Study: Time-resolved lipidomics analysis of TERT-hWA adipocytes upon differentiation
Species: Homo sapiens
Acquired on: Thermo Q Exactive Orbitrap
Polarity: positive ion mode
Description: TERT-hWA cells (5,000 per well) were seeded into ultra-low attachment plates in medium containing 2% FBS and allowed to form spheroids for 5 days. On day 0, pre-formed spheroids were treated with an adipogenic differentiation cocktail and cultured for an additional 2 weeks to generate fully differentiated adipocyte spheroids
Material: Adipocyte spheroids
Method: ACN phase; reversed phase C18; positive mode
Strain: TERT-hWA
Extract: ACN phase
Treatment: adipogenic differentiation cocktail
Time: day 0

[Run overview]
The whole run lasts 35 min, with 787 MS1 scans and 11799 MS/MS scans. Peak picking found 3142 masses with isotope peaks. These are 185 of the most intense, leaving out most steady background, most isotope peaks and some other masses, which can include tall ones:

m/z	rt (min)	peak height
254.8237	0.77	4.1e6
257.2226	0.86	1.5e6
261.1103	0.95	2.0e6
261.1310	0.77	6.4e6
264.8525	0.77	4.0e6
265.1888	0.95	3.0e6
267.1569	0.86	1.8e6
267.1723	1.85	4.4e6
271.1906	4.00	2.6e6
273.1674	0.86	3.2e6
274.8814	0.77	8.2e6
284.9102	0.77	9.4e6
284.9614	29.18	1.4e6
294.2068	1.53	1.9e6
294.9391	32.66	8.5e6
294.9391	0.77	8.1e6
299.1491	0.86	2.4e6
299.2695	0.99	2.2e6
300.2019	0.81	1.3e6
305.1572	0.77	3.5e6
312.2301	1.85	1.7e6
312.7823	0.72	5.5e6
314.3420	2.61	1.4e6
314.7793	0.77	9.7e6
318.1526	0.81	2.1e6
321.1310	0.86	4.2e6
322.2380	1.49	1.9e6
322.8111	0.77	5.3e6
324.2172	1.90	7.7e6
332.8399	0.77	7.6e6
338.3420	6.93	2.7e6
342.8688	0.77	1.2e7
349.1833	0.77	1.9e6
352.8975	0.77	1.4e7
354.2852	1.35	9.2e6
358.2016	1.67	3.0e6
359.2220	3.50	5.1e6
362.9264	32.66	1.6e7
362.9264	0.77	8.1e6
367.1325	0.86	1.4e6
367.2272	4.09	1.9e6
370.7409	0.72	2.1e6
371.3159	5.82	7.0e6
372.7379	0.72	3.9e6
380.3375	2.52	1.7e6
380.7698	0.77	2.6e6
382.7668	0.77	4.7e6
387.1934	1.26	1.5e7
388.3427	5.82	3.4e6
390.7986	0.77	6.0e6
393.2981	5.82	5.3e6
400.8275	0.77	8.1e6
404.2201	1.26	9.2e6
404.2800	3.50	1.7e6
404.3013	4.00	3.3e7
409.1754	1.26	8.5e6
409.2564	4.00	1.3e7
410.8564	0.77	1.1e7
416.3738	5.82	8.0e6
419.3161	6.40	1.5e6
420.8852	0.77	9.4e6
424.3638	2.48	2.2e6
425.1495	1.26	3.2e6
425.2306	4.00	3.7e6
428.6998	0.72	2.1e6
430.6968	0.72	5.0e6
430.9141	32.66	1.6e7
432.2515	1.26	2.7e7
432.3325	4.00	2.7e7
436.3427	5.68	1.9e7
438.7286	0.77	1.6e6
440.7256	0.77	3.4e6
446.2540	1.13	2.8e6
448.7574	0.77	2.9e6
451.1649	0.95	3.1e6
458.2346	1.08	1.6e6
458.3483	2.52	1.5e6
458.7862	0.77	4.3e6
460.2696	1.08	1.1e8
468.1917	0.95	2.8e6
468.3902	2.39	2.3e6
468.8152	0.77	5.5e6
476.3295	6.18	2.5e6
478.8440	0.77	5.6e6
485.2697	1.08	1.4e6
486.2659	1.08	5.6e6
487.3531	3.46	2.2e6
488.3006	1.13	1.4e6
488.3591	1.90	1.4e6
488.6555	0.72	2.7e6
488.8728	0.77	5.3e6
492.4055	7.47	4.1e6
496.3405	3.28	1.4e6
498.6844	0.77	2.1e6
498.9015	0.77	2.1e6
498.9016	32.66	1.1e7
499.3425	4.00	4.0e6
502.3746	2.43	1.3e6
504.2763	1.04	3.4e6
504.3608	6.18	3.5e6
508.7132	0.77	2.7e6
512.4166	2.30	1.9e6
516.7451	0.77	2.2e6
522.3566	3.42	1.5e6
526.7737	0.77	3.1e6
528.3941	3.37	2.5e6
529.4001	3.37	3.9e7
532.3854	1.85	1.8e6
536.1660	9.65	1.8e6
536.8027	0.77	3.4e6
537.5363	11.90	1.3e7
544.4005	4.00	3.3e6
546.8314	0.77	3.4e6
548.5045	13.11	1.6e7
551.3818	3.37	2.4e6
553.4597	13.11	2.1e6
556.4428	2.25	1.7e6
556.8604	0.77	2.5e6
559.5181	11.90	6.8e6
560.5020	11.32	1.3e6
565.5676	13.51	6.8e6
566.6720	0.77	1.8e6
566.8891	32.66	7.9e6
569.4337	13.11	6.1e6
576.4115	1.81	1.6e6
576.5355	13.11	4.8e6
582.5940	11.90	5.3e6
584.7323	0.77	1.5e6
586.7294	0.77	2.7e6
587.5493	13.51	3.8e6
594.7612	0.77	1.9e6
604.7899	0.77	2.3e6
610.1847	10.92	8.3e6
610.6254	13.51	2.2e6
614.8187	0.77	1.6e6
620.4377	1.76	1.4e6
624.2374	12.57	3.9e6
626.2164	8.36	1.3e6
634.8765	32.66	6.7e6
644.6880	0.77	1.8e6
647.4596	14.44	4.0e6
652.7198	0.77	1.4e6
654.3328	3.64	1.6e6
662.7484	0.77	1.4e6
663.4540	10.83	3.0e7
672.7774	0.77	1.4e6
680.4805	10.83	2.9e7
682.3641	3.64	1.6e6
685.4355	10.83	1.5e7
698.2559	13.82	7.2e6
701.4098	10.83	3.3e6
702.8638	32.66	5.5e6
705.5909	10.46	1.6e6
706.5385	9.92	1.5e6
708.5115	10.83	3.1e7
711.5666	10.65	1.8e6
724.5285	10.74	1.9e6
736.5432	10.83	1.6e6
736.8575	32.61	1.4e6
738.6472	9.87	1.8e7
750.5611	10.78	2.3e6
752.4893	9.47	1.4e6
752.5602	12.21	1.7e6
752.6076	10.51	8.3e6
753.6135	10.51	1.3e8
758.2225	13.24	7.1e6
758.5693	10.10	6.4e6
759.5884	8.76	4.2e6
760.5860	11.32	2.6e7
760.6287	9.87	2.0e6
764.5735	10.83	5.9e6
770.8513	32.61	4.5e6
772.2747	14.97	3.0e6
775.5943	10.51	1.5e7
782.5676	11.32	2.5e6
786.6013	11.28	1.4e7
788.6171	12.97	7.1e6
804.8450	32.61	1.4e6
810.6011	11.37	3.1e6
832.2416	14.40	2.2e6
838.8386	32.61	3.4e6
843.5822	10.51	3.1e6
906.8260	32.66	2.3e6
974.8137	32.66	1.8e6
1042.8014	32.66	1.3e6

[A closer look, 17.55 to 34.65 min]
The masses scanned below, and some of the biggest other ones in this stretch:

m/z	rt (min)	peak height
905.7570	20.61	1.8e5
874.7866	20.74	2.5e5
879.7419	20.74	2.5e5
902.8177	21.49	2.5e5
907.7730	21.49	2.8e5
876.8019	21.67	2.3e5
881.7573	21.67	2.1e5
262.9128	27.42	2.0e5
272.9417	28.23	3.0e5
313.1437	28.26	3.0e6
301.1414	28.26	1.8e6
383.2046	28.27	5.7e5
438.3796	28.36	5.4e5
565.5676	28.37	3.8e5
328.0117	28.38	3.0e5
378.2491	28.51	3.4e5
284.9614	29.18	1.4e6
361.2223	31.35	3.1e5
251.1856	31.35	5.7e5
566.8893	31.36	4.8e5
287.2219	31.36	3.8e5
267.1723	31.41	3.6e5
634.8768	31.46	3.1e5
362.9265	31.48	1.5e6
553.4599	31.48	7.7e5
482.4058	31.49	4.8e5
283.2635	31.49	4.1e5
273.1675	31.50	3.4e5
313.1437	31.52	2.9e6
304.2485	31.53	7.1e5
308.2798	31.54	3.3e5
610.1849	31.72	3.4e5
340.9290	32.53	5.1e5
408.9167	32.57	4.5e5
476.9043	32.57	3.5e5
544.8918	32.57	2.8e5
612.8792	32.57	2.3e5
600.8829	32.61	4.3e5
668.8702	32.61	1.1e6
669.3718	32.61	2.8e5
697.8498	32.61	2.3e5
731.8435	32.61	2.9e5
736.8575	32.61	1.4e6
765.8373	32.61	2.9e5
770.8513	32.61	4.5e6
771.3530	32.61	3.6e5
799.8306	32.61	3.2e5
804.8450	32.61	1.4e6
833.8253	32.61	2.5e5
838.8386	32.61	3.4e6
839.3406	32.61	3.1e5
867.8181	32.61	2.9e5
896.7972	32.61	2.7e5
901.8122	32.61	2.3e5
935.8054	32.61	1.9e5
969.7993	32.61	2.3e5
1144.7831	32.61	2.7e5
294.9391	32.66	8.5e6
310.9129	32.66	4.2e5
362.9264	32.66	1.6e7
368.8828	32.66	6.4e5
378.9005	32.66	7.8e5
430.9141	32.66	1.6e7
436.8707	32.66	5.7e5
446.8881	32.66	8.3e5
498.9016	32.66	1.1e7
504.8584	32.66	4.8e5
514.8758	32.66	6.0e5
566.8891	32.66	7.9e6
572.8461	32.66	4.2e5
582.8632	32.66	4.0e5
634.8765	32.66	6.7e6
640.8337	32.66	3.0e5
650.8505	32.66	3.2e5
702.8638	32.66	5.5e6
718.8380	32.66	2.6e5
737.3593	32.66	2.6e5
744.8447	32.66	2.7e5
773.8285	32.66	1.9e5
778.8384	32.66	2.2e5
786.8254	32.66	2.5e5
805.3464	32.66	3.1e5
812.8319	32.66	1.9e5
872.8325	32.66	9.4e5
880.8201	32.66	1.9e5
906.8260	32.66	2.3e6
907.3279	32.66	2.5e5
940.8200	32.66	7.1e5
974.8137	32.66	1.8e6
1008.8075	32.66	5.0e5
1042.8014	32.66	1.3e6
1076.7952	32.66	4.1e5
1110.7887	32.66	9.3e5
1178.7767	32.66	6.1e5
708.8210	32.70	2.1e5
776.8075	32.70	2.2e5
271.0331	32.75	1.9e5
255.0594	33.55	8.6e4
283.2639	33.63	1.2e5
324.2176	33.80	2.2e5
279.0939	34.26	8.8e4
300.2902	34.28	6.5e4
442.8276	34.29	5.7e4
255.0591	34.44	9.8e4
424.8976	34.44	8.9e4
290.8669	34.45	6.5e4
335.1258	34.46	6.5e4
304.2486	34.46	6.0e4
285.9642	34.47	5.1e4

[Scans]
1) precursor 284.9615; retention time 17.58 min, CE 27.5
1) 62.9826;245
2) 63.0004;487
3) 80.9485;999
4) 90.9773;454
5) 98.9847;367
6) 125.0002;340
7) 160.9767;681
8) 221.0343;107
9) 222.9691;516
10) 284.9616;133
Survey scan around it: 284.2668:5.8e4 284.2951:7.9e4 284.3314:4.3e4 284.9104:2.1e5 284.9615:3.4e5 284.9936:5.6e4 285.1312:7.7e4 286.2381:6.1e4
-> Best structure, with high confidence: Tris(2-chloroethyl) phosphate, O=P(OCCCl)(OCCCl)OCCCl (C6H12Cl3O4P, [M+H]+). The spectrum may be mixed.

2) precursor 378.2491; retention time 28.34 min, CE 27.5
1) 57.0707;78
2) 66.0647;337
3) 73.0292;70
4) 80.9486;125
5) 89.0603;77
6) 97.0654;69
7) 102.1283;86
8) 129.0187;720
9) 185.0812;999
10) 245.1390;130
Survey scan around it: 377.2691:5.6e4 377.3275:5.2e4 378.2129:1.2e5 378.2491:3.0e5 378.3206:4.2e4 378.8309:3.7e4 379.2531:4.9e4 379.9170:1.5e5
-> Fragment formulas: 245.1390 C12H21O5+, 185.0812 C9H13O4+, 129.0187 C5H5O4+. [M+NH4]+ of C18H32O7, probably Tributyl citrate, CCCCOC(=O)CC(O)(CC(=O)OCCCC)C(=O)OCCCC. Confidence 0.78. Likely class: Carboxylic acids and derivatives.
Candidates for C18H32O7 [M+NH4]+, with the chance of each:
- Tributyl citrate, CCCCOC(=O)CC(O)(CC(=O)OCCCC)C(=O)OCCCC 0.78
- tris(2-methylpropyl) 2-hydroxypropane-1,2,3-tricarboxylate, CC(C)COC(=O)CC(O)(CC(=O)OCC(C)C)C(=O)OCC(C)C 0.05
- not listed 0.17

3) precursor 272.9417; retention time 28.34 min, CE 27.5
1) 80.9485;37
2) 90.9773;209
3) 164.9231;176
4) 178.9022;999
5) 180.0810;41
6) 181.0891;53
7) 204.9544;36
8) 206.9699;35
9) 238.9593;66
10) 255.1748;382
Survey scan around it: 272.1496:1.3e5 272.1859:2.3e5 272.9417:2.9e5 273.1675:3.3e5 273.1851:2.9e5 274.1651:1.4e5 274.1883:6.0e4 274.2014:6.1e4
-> Likely inorganic or metal-containing ion. Confidence 0.80. The spectrum may be mixed.

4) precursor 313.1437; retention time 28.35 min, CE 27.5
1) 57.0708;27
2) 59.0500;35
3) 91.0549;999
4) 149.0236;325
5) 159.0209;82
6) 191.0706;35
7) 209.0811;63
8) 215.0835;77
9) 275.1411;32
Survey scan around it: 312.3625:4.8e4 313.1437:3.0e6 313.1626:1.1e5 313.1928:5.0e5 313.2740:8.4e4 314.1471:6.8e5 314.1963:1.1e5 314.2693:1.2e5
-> Assigned product ions: 209.0811 C11H13O4+, 149.0236 C8H5O3+, 91.0549 C7H7+. Likely Benzyl butyl phthalate, CCCCOC(=O)c1ccccc1C(=O)OCc1ccccc1 or a close isomer (C19H20O4, [M+H]+). Confidence 0.83. Likely class: Benzene and substituted derivatives.

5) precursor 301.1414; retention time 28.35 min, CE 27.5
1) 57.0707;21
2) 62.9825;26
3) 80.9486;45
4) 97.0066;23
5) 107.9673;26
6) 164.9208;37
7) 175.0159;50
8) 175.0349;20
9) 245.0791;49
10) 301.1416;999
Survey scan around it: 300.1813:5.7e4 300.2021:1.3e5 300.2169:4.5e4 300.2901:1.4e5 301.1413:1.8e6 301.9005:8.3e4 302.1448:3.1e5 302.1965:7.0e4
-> Losses from the precursor: C4H8 to 245.0791. Ion formula probably C16H22NaO4+.

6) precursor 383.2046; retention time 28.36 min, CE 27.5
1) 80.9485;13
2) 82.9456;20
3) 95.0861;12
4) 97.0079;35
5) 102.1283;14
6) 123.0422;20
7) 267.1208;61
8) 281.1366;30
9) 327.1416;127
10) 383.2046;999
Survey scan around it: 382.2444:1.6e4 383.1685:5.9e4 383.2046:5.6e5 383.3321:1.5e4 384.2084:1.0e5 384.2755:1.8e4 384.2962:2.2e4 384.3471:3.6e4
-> Losses from the precursor: C4H8 to 327.1416. Fragment formulas: 327.1416 C14H24NaO7+, 267.1208 C12H20NaO5+. [M+Na]+ of C18H32O7, probably Tributyl citrate, CCCCOC(=O)CC(O)(CC(=O)OCCCC)C(=O)OCCCC. Confidence 0.85. Likely class: Carboxylic acids and derivatives.
Candidates for C18H32O7 [M+Na]+, with the chance of each:
- Tributyl citrate, CCCCOC(=O)CC(O)(CC(=O)OCCCC)C(=O)OCCCC 0.85
- tris(2-methylpropyl) 2-hydroxypropane-1,2,3-tricarboxylate, CC(C)COC(=O)CC(O)(CC(=O)OCC(C)C)C(=O)OCC(C)C 0.05
- not listed 0.10

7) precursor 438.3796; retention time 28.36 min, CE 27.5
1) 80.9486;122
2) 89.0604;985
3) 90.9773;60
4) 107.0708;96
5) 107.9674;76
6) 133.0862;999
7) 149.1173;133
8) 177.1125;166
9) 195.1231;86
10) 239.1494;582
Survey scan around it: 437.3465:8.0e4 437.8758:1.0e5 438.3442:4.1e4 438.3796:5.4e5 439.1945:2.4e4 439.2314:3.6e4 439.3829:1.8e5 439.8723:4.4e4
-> Peaks explained: 239.1494 C10H23O6+, 195.1231 C8H19O5+, 149.1173 C7H17O3+, 107.0708 C4H11O3+. Likely formula C23H48O6 ([M+NH4]+, ion C23H52NO6+). Confidence 0.88.
Candidates for C23H48O6 [M+NH4]+, with the chance of each:
- 2-[2-[2-[2-(2-tridecoxyethoxy)ethoxy]ethoxy]ethoxy]ethanol, CCCCCCCCCCCCCOCCOCCOCCOCCOCCO 0.13
- CCCCCCCCCCCC(C)OCCOCCOCCOCCOCCO (in silico) 0.08
- CCCCCCCC(CCCCC)OCCOCCOCCOCCOCCO 0.03
- not listed 0.76

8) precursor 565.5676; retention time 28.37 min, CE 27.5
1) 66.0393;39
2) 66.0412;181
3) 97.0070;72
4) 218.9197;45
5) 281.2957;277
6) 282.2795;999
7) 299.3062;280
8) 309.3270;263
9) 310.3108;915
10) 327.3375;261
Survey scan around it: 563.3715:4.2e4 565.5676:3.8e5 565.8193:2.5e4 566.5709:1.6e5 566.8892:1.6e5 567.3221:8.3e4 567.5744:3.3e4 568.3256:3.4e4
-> Assigned ions: 310.3108 C20H40NO+, 282.2795 C18H36NO+. Likely N-[2-(hexadecanoylamino)ethyl]octadecanamide, CCCCCCCCCCCCCCCCCC(=O)NCCNC(=O)CCCCCCCCCCCCCCC or a close isomer (C36H72N2O2, [M+H]+). Confidence 0.72.

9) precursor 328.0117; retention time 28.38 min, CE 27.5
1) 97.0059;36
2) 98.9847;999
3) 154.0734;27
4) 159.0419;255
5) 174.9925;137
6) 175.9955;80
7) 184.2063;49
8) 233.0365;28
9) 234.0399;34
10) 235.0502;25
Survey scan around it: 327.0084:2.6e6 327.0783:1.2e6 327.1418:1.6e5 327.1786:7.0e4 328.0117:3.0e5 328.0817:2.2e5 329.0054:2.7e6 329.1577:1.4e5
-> Ion formula probably C9H19Cl3O4P+. The selected precursor is its M+1 isotope peak. The spectrum may be mixed.

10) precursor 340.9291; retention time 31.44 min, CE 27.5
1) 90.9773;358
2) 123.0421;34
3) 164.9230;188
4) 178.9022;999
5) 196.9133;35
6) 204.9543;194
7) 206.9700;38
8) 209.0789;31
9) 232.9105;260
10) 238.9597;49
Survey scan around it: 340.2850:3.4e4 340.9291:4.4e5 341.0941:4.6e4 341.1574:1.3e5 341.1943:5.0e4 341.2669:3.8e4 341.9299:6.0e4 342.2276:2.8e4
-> Likely inorganic or metal-containing ion. Confidence 0.80.

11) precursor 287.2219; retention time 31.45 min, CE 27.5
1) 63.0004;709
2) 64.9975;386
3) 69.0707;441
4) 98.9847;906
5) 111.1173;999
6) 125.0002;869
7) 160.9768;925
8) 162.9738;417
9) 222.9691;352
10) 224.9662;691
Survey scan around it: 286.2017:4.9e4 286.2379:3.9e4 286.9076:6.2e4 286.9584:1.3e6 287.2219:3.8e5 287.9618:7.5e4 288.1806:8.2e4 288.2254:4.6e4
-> Fragment formulas: 111.1173 C8H15+, 69.0707 C5H9+. Likely formula C16H30O4 ([M+H]+, ion C16H31O4+). Some main peaks are unassigned, so the spectrum may be mixed. The spectrum may be mixed.

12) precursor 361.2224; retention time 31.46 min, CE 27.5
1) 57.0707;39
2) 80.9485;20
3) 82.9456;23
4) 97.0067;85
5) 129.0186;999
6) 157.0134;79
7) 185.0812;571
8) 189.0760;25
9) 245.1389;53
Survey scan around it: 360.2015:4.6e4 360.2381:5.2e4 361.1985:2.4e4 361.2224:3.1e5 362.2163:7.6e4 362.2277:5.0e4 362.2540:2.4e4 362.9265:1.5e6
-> Assigned ions: 245.1389 C12H21O5+, 185.0812 C9H13O4+, 157.0134 C6H5O5+, 129.0186 C5H5O4+. [M+H]+ of C18H32O7, probably Tributyl citrate, CCCCOC(=O)CC(O)(CC(=O)OCCCC)C(=O)OCCCC. Confidence 0.82. Likely class: Carboxylic acids and derivatives.
Candidates for C18H32O7 [M+H]+, with the chance of each:
- Tributyl citrate, CCCCOC(=O)CC(O)(CC(=O)OCCCC)C(=O)OCCCC 0.82
- tris(2-methylpropyl) 2-hydroxypropane-1,2,3-tricarboxylate, CC(C)COC(=O)CC(O)(CC(=O)OCC(C)C)C(=O)OCC(C)C 0.05
- not listed 0.13

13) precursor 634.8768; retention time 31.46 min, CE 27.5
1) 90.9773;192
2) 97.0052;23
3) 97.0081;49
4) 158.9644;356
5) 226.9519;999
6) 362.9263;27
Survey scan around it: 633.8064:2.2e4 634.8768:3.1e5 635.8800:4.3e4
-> Likely salt cluster ion. Confidence 0.80.

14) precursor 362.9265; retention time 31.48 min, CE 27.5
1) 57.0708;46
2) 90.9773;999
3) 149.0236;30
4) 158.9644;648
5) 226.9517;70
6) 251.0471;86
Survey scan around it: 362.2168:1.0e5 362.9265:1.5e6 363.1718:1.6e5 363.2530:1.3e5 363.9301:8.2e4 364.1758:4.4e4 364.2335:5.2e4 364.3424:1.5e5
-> Likely salt cluster ion. Confidence 0.94.

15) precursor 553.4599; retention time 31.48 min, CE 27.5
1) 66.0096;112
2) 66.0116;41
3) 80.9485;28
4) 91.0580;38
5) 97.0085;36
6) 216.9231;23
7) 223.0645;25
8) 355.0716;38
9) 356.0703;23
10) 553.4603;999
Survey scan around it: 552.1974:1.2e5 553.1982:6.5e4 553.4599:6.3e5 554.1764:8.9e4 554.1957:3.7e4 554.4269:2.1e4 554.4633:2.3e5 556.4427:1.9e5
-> Composition C35H62NaO3+; not identified further. Another ion of the same compound would help confirm this.

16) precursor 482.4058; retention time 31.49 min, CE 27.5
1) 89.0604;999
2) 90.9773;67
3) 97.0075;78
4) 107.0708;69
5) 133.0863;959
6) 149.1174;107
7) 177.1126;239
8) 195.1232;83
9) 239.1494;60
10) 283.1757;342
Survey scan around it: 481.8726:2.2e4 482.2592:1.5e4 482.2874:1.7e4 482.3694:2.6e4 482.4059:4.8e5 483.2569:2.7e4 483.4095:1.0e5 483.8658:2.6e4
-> Assigned ions: 283.1757 C12H27O7+, 149.1174 C7H17O3+. Likely formula C25H52O7 ([M+NH4]+, ion C25H56NO7+). Confidence 0.90.
Candidates for C25H52O7 [M+NH4]+, with the chance of each:
- CCCCCCCCCCCCCOCCOCCOCCOCCOCCOCCO 0.27
- CCCCCCCCCCCC(C)OCCOCCOCCOCCOCCOCCO (in silico) 0.08
- not listed 0.65

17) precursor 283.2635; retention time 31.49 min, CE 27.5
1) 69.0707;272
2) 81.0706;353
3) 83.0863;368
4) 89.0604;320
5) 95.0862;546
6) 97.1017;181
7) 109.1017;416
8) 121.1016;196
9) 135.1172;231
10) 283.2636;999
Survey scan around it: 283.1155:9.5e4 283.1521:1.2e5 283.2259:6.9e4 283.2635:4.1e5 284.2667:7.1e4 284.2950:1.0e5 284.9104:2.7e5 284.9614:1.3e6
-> Fragments: 109.1017 C8H13+, 95.0862 C7H11+. Likely formula C18H34O2 ([M+H]+, ion C18H35O2+). Confidence 0.80.

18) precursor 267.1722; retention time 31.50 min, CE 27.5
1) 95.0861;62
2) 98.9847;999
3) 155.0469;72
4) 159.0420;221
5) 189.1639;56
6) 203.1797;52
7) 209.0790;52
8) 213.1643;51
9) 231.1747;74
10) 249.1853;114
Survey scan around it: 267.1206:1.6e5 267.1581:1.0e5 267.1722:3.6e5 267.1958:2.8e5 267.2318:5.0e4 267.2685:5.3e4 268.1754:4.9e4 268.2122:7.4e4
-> Likely formula C12H27O4P ([M+H]+, ion C12H28O4P+). This scan alone may not settle the call. Confidence 0.83. The spectrum may be mixed.
Candidates for C12H27O4P [M+H]+, with the chance of each:
- Tributyl phosphate, CCCCOP(=O)(OCCCC)OCCCC 0.32
- Triisobutyl phosphate, CC(C)COP(=O)(OCC(C)C)OCC(C)C 0.10
- not listed 0.58

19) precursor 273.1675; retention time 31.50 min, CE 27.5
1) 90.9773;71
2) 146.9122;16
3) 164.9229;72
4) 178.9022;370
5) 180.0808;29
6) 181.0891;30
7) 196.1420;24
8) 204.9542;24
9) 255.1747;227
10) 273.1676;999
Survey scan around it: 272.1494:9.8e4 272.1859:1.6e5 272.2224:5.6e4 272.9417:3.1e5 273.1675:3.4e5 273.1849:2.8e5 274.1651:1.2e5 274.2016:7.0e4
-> Composition C12H26NaO5+; not identified further. Another ion of the same compound would help confirm this. The spectrum may be mixed.

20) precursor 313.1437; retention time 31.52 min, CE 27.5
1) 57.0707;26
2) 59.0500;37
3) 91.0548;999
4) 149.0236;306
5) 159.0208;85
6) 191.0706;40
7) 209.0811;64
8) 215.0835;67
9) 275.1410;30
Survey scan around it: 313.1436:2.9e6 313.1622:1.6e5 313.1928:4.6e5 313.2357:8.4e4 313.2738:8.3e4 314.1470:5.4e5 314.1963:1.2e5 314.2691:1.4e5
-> Likely Benzyl butyl phthalate, CCCCOC(=O)c1ccccc1C(=O)OCc1ccccc1 or a close isomer (C19H20O4, [M+H]+). Confidence 0.83. Likely class: Benzene and substituted derivatives.

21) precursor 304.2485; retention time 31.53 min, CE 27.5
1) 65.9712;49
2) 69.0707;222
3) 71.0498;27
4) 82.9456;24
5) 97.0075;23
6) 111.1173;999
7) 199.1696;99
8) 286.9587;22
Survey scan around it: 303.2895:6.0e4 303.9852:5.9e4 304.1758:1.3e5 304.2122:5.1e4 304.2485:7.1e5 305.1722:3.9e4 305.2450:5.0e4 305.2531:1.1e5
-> Assigned product ions: 199.1696 C12H23O2+, 111.1173 C8H15+, 69.0707 C5H9+. [M+NH4]+ of C16H30O4, probably 2,2,4-Trimethyl-1,3-pentadienol diisobutyrate, CC(C)C(=O)OCC(C)(C)C(OC(=O)C(C)C)C(C)C. Confidence 0.88. Likely class: Carboxylic acids and derivatives.
Candidates for C16H30O4 [M+NH4]+, with the chance of each:
- 2,2,4-Trimethyl-1,3-pentadienol diisobutyrate, CC(C)C(=O)OCC(C)(C)C(OC(=O)C(C)C)C(C)C 0.88
- (3-butanoyloxy-2,2,4-trimethylpentyl) butanoate, CCCC(=O)OCC(C)(C)C(OC(=O)CCC)C(C)C 0.04
- not listed 0.08

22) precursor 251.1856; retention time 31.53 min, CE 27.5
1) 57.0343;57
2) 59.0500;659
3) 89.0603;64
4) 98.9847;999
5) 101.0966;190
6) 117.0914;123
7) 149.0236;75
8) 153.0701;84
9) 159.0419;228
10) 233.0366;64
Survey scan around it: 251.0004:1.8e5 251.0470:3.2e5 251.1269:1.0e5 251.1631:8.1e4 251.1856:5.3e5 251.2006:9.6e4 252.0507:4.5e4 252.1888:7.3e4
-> Fragments: 117.0914 C6H13O2+, 101.0966 C6H13O+, 89.0603 C4H9O2+, 59.0500 C3H7O+. Likely formula C12H26O5 ([M+H]+, ion C12H27O5+). The spectrum may be mixed.

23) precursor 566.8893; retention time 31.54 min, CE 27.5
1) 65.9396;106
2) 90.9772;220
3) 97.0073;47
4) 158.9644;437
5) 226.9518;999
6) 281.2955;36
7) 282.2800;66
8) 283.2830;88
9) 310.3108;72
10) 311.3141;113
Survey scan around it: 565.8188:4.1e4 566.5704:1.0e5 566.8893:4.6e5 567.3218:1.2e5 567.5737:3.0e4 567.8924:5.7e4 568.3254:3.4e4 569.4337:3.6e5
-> Likely salt cluster ion. Confidence 0.82.

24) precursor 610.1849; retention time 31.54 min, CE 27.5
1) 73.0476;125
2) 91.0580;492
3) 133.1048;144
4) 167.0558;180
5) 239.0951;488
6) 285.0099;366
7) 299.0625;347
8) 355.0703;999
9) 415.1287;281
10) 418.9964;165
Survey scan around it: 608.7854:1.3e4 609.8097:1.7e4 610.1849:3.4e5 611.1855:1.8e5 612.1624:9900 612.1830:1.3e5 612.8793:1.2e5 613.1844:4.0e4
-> Likely siloxane background ion. Confidence 0.95.

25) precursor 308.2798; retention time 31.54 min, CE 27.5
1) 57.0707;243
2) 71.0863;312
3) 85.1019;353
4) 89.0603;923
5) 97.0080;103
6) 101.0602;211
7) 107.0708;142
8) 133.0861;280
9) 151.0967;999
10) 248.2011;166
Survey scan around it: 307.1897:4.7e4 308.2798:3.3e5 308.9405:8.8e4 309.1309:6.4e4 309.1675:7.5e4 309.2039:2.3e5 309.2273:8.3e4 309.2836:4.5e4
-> Assigned ions: 151.0967 C6H15O4+, 85.1019 C6H13+. Tentatively 2-[2-(2-decoxyethoxy)ethoxy]ethanol, CCCCCCCCCCOCCOCCOCCO or a related isomer (C16H34O4, [M+NH4]+). Confidence 0.51. Likely class: Organooxygen compounds.
Candidates for C16H34O4 [M+NH4]+, with the chance of each:
- 2-[2-(2-decoxyethoxy)ethoxy]ethanol, CCCCCCCCCCOCCOCCOCCO 0.39
- 2-[2-(2-decan-2-yloxyethoxy)ethoxy]ethanol, CCCCCCCCC(C)OCCOCCOCCO 0.18
- not listed 0.43

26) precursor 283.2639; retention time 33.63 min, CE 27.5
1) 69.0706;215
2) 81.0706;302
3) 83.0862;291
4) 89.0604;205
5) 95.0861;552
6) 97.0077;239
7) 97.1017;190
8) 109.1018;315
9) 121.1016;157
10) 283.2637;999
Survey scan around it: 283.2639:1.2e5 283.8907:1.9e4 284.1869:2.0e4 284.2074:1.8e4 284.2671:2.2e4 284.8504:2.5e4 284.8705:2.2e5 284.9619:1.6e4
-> Peaks explained: 109.1018 C8H13+, 95.0861 C7H11+, 83.0862 C6H11+, 81.0706 C6H9+. Likely formula C18H34O2 ([M+H]+, ion C18H35O2+). Confidence 0.89.

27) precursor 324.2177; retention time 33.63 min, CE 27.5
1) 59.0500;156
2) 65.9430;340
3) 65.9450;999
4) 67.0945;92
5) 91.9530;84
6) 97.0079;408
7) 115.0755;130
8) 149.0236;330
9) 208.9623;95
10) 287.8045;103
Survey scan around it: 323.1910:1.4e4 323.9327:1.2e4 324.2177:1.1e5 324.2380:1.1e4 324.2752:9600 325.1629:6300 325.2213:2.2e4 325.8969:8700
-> Composition C18H30NO4+; not identified further. This scan alone may not settle the call. Some main peaks are unassigned, so the spectrum may be mixed.

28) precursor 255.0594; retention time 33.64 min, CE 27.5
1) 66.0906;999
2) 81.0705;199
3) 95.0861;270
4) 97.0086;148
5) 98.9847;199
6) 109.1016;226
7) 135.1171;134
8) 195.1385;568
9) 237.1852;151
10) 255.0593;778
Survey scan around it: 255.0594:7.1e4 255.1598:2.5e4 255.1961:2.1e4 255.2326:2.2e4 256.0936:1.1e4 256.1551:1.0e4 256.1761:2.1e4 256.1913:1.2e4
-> No confident formula. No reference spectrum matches. The spectrum may be mixed.

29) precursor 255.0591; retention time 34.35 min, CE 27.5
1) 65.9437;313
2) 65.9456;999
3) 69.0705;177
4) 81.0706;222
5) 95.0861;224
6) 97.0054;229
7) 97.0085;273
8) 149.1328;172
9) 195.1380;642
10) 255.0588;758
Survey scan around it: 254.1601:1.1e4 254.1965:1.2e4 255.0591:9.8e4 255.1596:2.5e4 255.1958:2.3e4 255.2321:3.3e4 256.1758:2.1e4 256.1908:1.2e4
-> No confident formula. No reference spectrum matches. The spectrum may be mixed.

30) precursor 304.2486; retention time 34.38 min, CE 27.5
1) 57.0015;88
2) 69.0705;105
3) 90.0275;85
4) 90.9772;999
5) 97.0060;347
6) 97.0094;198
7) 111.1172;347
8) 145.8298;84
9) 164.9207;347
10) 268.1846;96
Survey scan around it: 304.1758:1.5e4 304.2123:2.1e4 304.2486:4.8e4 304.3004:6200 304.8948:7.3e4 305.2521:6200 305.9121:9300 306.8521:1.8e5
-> Fragments with one fitting formula: 111.1172 C8H15+, 69.0705 C5H9+. No confident formula. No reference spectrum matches. The spectrum may be mixed.

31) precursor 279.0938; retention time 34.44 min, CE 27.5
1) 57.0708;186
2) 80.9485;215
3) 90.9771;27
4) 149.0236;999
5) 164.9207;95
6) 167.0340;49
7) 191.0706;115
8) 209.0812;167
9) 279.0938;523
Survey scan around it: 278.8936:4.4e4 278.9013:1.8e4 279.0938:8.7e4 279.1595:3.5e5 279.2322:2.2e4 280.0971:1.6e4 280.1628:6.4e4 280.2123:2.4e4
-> Ion formula probably C18H16OP+. Some main peaks are unassigned, so the spectrum may be mixed. The spectrum may be mixed.

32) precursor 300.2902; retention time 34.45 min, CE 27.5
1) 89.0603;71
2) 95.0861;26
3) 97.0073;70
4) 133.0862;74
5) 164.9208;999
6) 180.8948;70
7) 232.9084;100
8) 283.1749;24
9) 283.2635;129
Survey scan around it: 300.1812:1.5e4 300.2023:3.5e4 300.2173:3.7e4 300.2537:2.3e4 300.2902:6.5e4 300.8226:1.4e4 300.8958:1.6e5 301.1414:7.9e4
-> Ion formula probably C18H38NO2+. Some main peaks are unassigned, so the spectrum may be mixed. The spectrum may be mixed.

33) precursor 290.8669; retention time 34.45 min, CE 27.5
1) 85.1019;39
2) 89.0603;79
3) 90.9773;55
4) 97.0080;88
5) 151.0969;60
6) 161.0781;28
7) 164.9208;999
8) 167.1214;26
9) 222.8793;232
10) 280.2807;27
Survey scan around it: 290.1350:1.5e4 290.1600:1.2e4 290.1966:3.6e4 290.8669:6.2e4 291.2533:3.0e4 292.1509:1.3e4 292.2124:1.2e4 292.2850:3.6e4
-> Likely inorganic or metal-containing ion. Confidence 0.80.

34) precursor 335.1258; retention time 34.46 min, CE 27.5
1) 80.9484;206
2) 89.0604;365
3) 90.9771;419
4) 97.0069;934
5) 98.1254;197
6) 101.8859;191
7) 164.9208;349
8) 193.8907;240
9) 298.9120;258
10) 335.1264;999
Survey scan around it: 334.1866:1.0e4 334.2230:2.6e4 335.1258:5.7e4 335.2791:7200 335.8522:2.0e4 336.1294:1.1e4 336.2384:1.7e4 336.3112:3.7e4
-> Composition C19H20NaO4+; not identified further. Another ion of the same compound would help confirm this. Some main peaks are unassigned, so the spectrum may be mixed.

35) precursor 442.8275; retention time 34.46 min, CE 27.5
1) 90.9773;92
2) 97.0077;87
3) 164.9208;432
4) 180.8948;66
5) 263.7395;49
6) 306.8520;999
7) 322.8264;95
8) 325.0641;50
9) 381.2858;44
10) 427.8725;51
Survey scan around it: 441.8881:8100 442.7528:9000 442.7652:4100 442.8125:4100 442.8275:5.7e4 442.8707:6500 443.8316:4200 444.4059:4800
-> Likely inorganic or metal-containing ion. Confidence 0.80.

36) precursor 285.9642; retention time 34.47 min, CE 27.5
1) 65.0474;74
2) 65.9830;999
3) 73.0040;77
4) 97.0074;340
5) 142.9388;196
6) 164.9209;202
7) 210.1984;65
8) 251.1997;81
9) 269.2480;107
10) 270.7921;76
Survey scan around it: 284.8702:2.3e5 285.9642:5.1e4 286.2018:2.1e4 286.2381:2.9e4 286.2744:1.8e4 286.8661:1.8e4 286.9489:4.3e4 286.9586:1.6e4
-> Likely inorganic or metal-containing ion. This scan alone may not settle the call. Confidence 0.78. The spectrum may be mixed.

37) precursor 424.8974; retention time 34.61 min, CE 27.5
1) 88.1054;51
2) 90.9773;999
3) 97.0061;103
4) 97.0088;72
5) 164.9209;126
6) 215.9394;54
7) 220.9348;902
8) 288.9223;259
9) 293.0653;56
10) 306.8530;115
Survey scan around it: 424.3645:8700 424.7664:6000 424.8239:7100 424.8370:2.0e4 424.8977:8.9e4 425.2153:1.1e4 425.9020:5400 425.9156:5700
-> Likely inorganic or metal-containing ion. This scan alone may not settle the call. Confidence 0.78.

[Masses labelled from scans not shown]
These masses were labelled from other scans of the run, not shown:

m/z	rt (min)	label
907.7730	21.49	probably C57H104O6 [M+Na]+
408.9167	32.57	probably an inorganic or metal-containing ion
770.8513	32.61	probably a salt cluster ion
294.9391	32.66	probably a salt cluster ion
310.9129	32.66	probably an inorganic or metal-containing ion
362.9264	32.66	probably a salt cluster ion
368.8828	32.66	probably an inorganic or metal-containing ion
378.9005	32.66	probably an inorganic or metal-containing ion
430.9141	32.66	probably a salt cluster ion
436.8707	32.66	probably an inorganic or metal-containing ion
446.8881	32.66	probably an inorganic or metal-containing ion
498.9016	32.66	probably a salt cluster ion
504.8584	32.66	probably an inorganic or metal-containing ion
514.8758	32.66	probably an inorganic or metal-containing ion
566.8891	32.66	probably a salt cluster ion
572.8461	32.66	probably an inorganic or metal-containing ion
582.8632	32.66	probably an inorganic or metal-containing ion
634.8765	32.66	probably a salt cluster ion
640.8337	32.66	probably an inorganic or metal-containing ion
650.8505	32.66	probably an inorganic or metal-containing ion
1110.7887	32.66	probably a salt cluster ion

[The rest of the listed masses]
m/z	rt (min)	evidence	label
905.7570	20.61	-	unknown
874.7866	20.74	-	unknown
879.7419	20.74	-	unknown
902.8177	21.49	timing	probably [M+NH4]+ of the molecule that gives 907.7730 (C57H104O6)
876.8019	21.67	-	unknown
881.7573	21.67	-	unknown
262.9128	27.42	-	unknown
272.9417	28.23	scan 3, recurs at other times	probably an inorganic or metal-containing ion (perhaps background, or a peak's tail)
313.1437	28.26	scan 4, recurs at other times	likely Benzyl butyl phthalate or an isomer, C19H20O4 [M+H]+, usually a lab contaminant (perhaps background, or a peak's tail)
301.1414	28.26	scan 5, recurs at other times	tentatively C16H22NaO4+ (perhaps background, or a peak's tail)
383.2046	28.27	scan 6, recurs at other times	likely Tributyl citrate, C18H32O7 [M+Na]+, usually a lab contaminant (perhaps background, or a peak's tail)
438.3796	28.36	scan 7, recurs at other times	probably C23H48O6 [M+NH4]+ (perhaps background, or a peak's tail)
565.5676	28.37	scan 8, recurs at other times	likely N-[2-(hexadecanoylamino)ethyl]octadecanamide or an isomer, C36H72N2O2 [M+H]+, usually a lab contaminant (perhaps background, or a peak's tail)
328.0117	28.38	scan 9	perhaps an isotope peak of C9H19Cl3O4P+
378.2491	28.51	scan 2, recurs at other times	likely Tributyl citrate, C18H32O7 [M+NH4]+, usually a lab contaminant (perhaps background, or a peak's tail)
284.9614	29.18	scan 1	likely Tris(2-chloroethyl) phosphate, C6H12Cl3O4P [M+H]+ (the spectrum may be mixed), usually a lab contaminant
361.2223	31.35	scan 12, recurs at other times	likely Tributyl citrate, C18H32O7 [M+H]+, usually a lab contaminant (perhaps background, or a peak's tail)
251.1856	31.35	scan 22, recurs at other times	probably C12H26O5 [M+H]+ (the spectrum may be mixed) (perhaps background, or a peak's tail)
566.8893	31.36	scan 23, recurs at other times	probably a salt cluster ion (perhaps background, or a peak's tail)
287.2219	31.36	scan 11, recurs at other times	probably C16H30O4 [M+H]+ (the spectrum may be mixed) (perhaps background, or a peak's tail)
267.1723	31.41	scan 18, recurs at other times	probably C12H27O4P [M+H]+ (the spectrum may be mixed) (perhaps background, or a peak's tail)
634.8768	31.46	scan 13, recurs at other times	probably a salt cluster ion (perhaps background, or a peak's tail)
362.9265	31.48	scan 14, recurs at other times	probably a salt cluster ion (perhaps background, or a peak's tail)
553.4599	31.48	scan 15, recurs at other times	probably C35H62NaO3+ (perhaps background, or a peak's tail)
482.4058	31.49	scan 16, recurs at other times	probably C25H52O7 [M+NH4]+ (perhaps background, or a peak's tail)
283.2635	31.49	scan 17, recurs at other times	probably C18H34O2 [M+H]+ (perhaps background, or a peak's tail)
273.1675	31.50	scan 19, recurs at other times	probably C12H26NaO5+ (the spectrum may be mixed) (perhaps background, or a peak's tail)
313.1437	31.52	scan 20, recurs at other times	likely Benzyl butyl phthalate or an isomer, C19H20O4 [M+H]+, usually a lab contaminant (perhaps background, or a peak's tail)
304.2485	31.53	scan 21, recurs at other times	likely 2,2,4-Trimethyl-1,3-pentadienol diisobutyrate, C16H30O4 [M+NH4]+, usually a lab contaminant (perhaps background, or a peak's tail)
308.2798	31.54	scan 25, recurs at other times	tentatively 2-[2-(2-decoxyethoxy)ethoxy]ethanol or an isomer, C16H34O4 [M+NH4]+, usually a lab contaminant (perhaps background, or a peak's tail)
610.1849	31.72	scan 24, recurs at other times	probably a siloxane background ion (perhaps background, or a peak's tail)
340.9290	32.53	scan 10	probably an inorganic or metal-containing ion
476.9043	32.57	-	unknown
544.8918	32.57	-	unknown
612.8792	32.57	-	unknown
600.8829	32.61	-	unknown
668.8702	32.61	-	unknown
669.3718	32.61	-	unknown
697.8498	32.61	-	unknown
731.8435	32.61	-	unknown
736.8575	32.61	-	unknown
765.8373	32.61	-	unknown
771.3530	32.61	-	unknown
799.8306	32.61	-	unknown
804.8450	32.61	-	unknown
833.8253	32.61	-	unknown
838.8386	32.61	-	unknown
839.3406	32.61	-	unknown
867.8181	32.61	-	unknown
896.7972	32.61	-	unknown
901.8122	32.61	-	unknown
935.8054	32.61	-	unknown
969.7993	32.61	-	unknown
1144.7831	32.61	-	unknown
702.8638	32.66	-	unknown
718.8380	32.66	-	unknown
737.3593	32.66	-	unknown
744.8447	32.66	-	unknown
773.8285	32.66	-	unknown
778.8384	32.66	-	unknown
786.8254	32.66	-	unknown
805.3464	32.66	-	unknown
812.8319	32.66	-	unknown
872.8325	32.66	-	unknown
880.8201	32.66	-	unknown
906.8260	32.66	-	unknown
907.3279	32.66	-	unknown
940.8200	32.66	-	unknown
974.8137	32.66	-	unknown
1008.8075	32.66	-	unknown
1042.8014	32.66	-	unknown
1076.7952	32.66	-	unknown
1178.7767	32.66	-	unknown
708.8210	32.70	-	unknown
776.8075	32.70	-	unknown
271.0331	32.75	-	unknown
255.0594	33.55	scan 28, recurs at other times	unknown (perhaps background, or a peak's tail)
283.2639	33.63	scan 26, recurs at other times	probably C18H34O2 [M+H]+ (perhaps background, or a peak's tail)
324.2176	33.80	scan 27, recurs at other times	probably C18H30NO4+ (the spectrum may be mixed) (perhaps background, or a peak's tail)
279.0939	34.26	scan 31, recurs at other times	tentatively C18H16OP+ (the spectrum may be mixed) (perhaps background, or a peak's tail)
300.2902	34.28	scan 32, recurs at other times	tentatively C18H38NO2+ (the spectrum may be mixed) (perhaps background, or a peak's tail)
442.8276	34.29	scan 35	probably an inorganic or metal-containing ion
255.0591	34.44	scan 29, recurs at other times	unknown (perhaps background, or a peak's tail)
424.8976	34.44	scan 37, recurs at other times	probably an inorganic or metal-containing ion (perhaps background, or a peak's tail)
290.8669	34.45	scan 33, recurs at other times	probably an inorganic or metal-containing ion (perhaps background, or a peak's tail)
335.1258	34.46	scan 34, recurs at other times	probably C19H20NaO4+ (the spectrum may be mixed) (perhaps background, or a peak's tail)
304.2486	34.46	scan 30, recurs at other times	unknown (perhaps background, or a peak's tail)
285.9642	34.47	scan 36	probably an inorganic or metal-containing ion

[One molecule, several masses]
- At 21.49 min, 2 masses probably come from one molecule, C57H104O6: 907.7730 [M+Na]+ and 902.8177 [M+NH4]+.